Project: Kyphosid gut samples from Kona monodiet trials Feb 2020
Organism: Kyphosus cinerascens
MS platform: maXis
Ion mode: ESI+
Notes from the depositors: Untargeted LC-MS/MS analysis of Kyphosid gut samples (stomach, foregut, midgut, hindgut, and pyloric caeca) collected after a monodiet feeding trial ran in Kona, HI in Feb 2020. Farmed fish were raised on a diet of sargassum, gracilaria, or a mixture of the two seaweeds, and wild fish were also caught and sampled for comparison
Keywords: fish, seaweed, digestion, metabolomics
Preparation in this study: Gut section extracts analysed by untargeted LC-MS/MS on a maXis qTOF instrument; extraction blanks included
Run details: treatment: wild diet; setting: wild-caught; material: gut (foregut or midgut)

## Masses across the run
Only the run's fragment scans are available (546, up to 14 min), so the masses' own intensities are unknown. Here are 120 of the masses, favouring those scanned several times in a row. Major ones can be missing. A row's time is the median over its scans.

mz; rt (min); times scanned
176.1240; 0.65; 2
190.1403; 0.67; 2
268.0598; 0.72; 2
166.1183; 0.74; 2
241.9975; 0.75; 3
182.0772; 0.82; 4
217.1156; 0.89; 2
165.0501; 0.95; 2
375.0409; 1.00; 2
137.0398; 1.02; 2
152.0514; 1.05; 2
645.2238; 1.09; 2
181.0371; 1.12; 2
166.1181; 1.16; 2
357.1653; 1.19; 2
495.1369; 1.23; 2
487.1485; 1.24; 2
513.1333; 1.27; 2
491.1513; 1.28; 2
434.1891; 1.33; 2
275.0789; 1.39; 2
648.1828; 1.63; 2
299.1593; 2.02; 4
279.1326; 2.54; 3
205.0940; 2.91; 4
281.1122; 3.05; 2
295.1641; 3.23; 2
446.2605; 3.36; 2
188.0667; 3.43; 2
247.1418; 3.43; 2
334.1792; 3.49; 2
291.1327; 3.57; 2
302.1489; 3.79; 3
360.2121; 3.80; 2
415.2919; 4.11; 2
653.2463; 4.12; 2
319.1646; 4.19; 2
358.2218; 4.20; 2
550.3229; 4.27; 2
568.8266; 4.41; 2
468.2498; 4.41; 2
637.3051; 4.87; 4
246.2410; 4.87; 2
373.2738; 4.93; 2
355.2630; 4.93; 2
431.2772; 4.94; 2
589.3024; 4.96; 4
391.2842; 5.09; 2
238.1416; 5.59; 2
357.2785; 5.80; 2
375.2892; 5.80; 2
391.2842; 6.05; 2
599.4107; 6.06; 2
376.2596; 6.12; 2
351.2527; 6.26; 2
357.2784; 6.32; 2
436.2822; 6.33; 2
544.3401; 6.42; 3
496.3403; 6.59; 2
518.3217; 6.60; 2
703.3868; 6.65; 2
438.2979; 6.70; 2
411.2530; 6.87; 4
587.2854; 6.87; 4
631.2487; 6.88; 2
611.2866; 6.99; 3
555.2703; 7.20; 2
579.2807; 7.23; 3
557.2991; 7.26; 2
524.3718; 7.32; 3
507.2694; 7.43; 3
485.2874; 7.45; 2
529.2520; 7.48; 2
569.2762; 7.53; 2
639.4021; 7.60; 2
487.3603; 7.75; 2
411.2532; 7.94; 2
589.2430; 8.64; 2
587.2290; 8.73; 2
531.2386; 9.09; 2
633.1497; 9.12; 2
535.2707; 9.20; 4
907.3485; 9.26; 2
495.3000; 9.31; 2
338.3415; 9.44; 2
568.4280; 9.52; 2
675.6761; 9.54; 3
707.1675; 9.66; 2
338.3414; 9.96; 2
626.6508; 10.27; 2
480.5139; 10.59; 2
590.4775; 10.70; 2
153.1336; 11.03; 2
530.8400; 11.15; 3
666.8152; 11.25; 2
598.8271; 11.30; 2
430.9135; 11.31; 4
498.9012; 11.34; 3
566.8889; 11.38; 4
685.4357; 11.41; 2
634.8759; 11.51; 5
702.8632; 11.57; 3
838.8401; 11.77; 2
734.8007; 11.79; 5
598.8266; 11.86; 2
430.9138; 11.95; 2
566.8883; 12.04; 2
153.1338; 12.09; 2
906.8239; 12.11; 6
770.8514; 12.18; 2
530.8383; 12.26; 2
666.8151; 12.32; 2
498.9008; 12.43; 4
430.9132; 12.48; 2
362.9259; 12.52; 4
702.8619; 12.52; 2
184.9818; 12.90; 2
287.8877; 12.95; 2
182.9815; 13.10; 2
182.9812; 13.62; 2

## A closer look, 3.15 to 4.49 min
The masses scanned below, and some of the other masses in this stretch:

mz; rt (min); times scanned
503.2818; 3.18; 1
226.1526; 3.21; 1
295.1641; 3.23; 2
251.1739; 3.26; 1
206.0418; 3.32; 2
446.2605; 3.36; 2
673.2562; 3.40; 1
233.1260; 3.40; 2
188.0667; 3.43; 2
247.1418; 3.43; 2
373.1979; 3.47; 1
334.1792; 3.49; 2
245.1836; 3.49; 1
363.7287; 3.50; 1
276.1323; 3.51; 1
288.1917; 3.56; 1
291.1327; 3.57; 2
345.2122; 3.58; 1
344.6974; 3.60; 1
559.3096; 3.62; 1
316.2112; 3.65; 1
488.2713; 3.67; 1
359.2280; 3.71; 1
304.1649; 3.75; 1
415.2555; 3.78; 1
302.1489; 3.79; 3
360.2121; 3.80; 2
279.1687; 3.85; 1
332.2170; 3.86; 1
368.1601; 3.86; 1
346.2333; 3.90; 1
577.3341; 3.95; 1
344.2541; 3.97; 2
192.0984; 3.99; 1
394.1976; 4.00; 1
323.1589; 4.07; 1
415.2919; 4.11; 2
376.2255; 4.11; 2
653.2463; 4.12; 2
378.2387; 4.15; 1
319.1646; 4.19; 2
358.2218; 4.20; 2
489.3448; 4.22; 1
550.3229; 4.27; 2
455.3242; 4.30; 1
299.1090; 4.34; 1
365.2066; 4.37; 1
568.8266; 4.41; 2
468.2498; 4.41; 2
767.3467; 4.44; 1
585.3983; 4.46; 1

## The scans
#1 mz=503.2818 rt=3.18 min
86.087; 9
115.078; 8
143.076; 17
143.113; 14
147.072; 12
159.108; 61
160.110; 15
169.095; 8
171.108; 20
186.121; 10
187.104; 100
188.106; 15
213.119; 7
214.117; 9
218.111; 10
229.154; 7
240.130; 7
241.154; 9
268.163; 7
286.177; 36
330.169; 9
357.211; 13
Best ion formula, uncertain: C21H39N6O8+. A better scan would help confirm this.

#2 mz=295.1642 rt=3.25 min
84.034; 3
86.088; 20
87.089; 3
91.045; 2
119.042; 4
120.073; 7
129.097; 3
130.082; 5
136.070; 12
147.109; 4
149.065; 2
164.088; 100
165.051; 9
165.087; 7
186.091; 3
Best ion formula, uncertain: C15H23N2O4+. A better scan would help confirm this. Some main peaks are unassigned, so the spectrum may be mixed.

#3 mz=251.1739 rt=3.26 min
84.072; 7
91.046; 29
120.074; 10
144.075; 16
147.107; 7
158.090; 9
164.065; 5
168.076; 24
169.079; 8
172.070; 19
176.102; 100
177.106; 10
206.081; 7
Best ion formula, uncertain: C14H23N2O2+. A better scan would help confirm this. Some main peaks are unassigned, so the spectrum may be mixed.

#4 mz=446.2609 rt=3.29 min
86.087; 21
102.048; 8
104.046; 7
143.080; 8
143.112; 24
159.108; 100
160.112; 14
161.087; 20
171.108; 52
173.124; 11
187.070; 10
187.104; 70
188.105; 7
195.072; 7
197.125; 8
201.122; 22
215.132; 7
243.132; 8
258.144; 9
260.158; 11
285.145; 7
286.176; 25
Best ion formula, uncertain: C19H36N5O7+. A better scan would help confirm this.

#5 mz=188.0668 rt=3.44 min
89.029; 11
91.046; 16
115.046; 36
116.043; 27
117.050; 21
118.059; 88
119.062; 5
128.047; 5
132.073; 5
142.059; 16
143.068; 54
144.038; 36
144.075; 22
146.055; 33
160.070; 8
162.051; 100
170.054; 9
Best ion formula, uncertain: C6H10N3O4+. Possibly formed in the source. Some main peaks are unassigned, so the spectrum may be mixed.

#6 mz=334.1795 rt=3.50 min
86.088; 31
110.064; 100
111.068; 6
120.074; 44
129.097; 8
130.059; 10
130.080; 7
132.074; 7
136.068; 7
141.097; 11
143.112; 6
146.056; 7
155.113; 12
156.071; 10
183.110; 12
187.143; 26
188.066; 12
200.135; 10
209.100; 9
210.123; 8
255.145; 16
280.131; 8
Ion formula C14H28N3O4S+; adduct and structure open. A better scan would help confirm this.

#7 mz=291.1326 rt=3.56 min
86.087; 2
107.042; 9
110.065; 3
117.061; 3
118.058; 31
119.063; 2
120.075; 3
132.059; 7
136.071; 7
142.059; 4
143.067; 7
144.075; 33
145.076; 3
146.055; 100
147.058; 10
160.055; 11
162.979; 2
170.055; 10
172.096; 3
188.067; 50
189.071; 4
Best ion formula, uncertain: C15H19N2O4+. A better scan would help confirm this. Some main peaks are unassigned, so the spectrum may be mixed.

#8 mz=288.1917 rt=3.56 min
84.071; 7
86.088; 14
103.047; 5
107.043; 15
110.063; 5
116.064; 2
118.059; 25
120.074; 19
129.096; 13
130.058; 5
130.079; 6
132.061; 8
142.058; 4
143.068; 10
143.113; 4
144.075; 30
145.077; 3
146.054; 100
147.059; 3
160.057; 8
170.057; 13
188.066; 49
Ion formula C13H26N3O4+; adduct and structure open. A better scan would help confirm this. Some main peaks are unassigned, so the spectrum may be mixed.

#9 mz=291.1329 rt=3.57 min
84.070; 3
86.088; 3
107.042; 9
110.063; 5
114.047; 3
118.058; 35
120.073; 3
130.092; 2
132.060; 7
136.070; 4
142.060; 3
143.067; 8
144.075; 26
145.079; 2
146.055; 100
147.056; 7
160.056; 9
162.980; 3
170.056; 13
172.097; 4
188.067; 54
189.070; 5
Best ion formula, uncertain: C15H19N2O4+. A better scan would help confirm this. Some main peaks are unassigned, so the spectrum may be mixed.

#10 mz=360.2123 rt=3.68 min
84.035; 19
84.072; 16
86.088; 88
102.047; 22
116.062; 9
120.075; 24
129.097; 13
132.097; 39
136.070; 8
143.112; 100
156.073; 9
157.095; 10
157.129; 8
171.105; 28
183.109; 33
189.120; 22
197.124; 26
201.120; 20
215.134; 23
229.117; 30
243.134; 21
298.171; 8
Ion formula C16H30N3O6+; adduct and structure open. A better scan would help confirm this. Some main peaks are unassigned, so the spectrum may be mixed.

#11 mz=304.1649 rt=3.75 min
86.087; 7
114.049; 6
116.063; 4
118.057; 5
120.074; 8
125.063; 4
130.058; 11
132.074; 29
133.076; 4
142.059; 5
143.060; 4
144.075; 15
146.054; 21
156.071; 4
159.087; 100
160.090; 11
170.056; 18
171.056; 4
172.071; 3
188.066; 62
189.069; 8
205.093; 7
Ion formula C16H22N3O3+; adduct and structure open. A better scan would help confirm this. Some main peaks are unassigned, so the spectrum may be mixed.

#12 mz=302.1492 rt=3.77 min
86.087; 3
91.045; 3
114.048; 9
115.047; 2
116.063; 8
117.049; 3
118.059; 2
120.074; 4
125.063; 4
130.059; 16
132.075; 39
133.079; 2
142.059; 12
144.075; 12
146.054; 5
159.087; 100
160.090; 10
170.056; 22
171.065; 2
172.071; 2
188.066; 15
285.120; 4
Best ion formula, uncertain: C16H20N3O3+. A better scan would help confirm this. Some main peaks are unassigned, so the spectrum may be mixed.

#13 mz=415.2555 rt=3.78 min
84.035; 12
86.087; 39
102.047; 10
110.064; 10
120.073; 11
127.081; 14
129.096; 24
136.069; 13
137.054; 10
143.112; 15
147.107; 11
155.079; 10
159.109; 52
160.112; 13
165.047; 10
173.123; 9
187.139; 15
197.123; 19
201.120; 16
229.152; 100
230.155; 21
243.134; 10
Ion formula C19H35N4O6+; adduct and structure open. A better scan would help confirm this.

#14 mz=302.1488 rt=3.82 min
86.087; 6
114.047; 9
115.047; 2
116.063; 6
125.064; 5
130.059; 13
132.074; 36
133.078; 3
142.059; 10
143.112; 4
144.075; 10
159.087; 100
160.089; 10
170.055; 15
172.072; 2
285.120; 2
Best ion formula, uncertain: C16H20N3O3+. A better scan would help confirm this. Some main peaks are unassigned, so the spectrum may be mixed.

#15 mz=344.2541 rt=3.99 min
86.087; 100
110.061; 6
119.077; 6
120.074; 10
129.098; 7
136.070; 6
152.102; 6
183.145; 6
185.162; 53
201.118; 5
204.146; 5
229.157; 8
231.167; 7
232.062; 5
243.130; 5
Ion formula C17H34N3O4+; adduct and structure open. A better scan would help confirm this. Some main peaks are unassigned, so the spectrum may be mixed.

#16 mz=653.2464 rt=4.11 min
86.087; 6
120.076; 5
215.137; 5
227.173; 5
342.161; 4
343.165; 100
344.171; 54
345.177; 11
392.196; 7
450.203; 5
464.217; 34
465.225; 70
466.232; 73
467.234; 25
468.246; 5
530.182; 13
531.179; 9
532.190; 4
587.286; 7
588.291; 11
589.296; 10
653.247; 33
Best ion formula, uncertain: C33H41N4O6S2+.
Peak assignments:
m/z 120.076 C3H10N3O2+
m/z 344.171 C17H30NO2S2+
m/z 392.196 C23H26N3O3+
m/z 468.246 C30H34N3S+
m/z 530.182 C31H32NO3S2+
m/z 531.179 C30H31N2O3S2+
m/z 532.190 C29H30N3O5S+
m/z 587.286 C33H39N4O6+ (H2S2 lost)
m/z 588.291 C33H40N4O6+•
m/z 653.247 precursor

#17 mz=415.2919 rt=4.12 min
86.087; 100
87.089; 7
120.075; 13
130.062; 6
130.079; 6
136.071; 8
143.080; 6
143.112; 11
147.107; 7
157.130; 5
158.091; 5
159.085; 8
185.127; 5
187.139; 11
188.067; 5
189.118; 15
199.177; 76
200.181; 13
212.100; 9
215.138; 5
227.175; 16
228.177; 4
Ion formula C20H39N4O5+; adduct and structure open. A better scan would help confirm this. Some main peaks are unassigned, so the spectrum may be mixed.

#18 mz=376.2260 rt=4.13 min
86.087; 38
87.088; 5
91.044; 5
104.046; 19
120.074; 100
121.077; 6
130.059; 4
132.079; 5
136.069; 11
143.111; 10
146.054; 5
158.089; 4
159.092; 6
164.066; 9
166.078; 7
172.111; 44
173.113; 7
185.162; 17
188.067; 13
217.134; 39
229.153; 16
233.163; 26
Ion formula C17H34N3O4S+; adduct and structure open. A better scan would help confirm this. Some main peaks are unassigned, so the spectrum may be mixed.

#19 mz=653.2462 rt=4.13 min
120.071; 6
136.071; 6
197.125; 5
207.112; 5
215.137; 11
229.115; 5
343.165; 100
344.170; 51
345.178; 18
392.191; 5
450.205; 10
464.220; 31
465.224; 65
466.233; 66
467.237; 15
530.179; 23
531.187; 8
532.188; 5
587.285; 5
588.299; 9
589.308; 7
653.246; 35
Best ion formula, uncertain: C33H41N4O6S2+.
Peak assignments:
m/z 136.071 C3H10N3O3+
m/z 197.125 C5H17N4O4+
m/z 207.112 C11H15N2O2+
m/z 229.115 C5H17N4O6+
m/z 530.179 C26H32N3O5S2+
m/z 532.188 C29H30N3O5S+
m/z 587.285 C33H39N4O6+ (H2S2 lost)
m/z 653.246 precursor

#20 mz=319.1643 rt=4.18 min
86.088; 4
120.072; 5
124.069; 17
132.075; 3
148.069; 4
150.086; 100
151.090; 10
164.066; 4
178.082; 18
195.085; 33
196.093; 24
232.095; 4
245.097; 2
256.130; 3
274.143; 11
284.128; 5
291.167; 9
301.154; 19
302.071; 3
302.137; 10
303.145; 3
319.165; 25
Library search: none. No confident formula. Precursor loses NH3 to 302.137, H2O to 301.154, CH3NO to 274.143.

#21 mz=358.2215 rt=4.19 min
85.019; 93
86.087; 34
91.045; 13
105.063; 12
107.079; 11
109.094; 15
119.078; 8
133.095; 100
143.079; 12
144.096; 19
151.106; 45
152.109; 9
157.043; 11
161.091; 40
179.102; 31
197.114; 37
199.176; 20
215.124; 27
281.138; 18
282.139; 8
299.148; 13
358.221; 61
Best ion formula, uncertain: C18H32NO6+. A better scan would help confirm this. Some main peaks are unassigned, so the spectrum may be mixed.

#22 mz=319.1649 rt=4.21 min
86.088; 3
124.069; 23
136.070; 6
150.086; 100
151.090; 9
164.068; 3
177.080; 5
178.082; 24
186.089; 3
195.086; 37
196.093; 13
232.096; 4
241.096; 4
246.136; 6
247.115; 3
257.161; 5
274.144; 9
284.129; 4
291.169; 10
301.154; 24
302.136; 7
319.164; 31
Ion formula C17H23N2O4+; adduct and structure open. A better scan would help confirm this. Some main peaks are unassigned, so the spectrum may be mixed.

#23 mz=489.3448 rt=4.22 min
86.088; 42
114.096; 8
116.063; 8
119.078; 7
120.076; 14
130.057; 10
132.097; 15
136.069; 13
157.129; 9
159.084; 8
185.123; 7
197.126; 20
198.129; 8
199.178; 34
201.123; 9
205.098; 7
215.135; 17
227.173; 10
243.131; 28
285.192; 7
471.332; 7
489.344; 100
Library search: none. No confident formula. Precursor loses H2O to 471.332.

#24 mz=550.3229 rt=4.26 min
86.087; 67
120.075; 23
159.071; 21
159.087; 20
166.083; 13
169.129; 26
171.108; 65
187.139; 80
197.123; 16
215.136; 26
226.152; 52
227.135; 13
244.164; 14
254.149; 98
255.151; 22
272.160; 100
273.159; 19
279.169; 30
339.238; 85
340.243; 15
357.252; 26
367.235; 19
Ion C27H44N5O7+, likely [M+H]+ of C27H43N5O7; structure open.
Peak assignments:
m/z 159.087 C5H11N4O2+
m/z 166.083 C4H12N3O4+
m/z 226.152 C6H20N5O4+
m/z 227.135 C6H19N4O5+
m/z 254.149 C12H20N3O3+
m/z 272.160 C12H22N3O4+
m/z 273.159 C16H21N2O2+
m/z 367.235 C18H31N4O4+

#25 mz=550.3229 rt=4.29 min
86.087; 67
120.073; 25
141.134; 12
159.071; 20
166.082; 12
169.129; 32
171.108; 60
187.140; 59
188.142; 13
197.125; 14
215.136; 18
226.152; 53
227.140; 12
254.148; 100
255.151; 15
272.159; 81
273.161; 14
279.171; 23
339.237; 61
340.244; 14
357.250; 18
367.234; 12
Ion formula C27H44N5O7+; adduct and structure open. A better scan would help confirm this.

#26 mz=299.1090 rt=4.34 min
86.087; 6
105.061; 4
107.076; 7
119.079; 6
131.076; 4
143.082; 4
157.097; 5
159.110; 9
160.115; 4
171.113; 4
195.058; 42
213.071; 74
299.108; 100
Best ion formula, uncertain: C12H20NaO7+. A better scan would help confirm this.

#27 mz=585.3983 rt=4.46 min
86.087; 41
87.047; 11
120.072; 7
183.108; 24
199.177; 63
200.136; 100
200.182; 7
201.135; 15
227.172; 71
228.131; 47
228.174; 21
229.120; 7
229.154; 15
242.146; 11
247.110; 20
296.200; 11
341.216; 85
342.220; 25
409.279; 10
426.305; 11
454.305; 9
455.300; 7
Ion C28H53N6O7+, likely [M+H]+ of C28H52N6O7; structure open.

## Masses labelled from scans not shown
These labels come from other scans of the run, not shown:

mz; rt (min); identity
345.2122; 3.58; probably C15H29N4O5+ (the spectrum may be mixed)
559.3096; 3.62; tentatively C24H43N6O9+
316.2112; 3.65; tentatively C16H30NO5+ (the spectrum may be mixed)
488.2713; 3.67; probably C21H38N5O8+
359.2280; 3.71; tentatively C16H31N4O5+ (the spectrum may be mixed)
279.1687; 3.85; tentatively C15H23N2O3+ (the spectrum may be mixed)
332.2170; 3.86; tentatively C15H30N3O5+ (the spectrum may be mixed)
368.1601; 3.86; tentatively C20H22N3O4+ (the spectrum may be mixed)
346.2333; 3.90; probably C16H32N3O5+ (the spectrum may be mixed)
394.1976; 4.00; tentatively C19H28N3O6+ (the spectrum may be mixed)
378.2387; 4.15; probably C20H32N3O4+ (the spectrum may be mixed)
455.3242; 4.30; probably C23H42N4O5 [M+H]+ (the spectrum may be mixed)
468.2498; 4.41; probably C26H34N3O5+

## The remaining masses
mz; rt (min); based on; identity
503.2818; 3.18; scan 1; tentatively C21H39N6O8+
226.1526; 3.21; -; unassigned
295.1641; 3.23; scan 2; tentatively C15H23N2O4+ (the spectrum may be mixed)
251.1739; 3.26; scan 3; tentatively C14H23N2O2+ (the spectrum may be mixed)
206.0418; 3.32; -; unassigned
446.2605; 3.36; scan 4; tentatively C19H36N5O7+
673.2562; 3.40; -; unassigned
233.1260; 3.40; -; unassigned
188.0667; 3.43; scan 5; tentatively C6H10N3O4+ (the spectrum may be mixed)
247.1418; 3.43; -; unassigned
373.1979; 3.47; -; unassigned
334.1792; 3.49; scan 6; probably C14H28N3O4S+
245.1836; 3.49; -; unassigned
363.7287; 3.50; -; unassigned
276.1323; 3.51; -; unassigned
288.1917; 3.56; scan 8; probably C13H26N3O4+ (the spectrum may be mixed)
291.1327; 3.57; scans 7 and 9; tentatively C15H19N2O4+ (the spectrum may be mixed)
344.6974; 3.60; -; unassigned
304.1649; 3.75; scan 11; probably C16H22N3O3+ (the spectrum may be mixed)
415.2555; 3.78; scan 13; probably C19H35N4O6+
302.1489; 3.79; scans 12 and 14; tentatively C16H20N3O3+ (the spectrum may be mixed)
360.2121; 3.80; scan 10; probably C16H30N3O6+ (the spectrum may be mixed)
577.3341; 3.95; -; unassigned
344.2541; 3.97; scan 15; probably C17H34N3O4+ (the spectrum may be mixed)
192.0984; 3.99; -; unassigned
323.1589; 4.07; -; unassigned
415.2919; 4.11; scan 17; probably C20H39N4O5+ (the spectrum may be mixed)
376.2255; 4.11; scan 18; probably C17H34N3O4S+ (the spectrum may be mixed)
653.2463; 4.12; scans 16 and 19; tentatively C33H41N4O6S2+
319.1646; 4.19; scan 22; probably C17H23N2O4+ (the spectrum may be mixed)
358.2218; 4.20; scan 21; tentatively C18H32NO6+ (the spectrum may be mixed)
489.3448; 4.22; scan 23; unassigned
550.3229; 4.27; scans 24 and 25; probably C27H43N5O7 [M+H]+
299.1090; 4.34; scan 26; tentatively C12H20NaO7+
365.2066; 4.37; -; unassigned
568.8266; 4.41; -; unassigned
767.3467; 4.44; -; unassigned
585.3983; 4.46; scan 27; probably C28H52N6O7 [M+H]+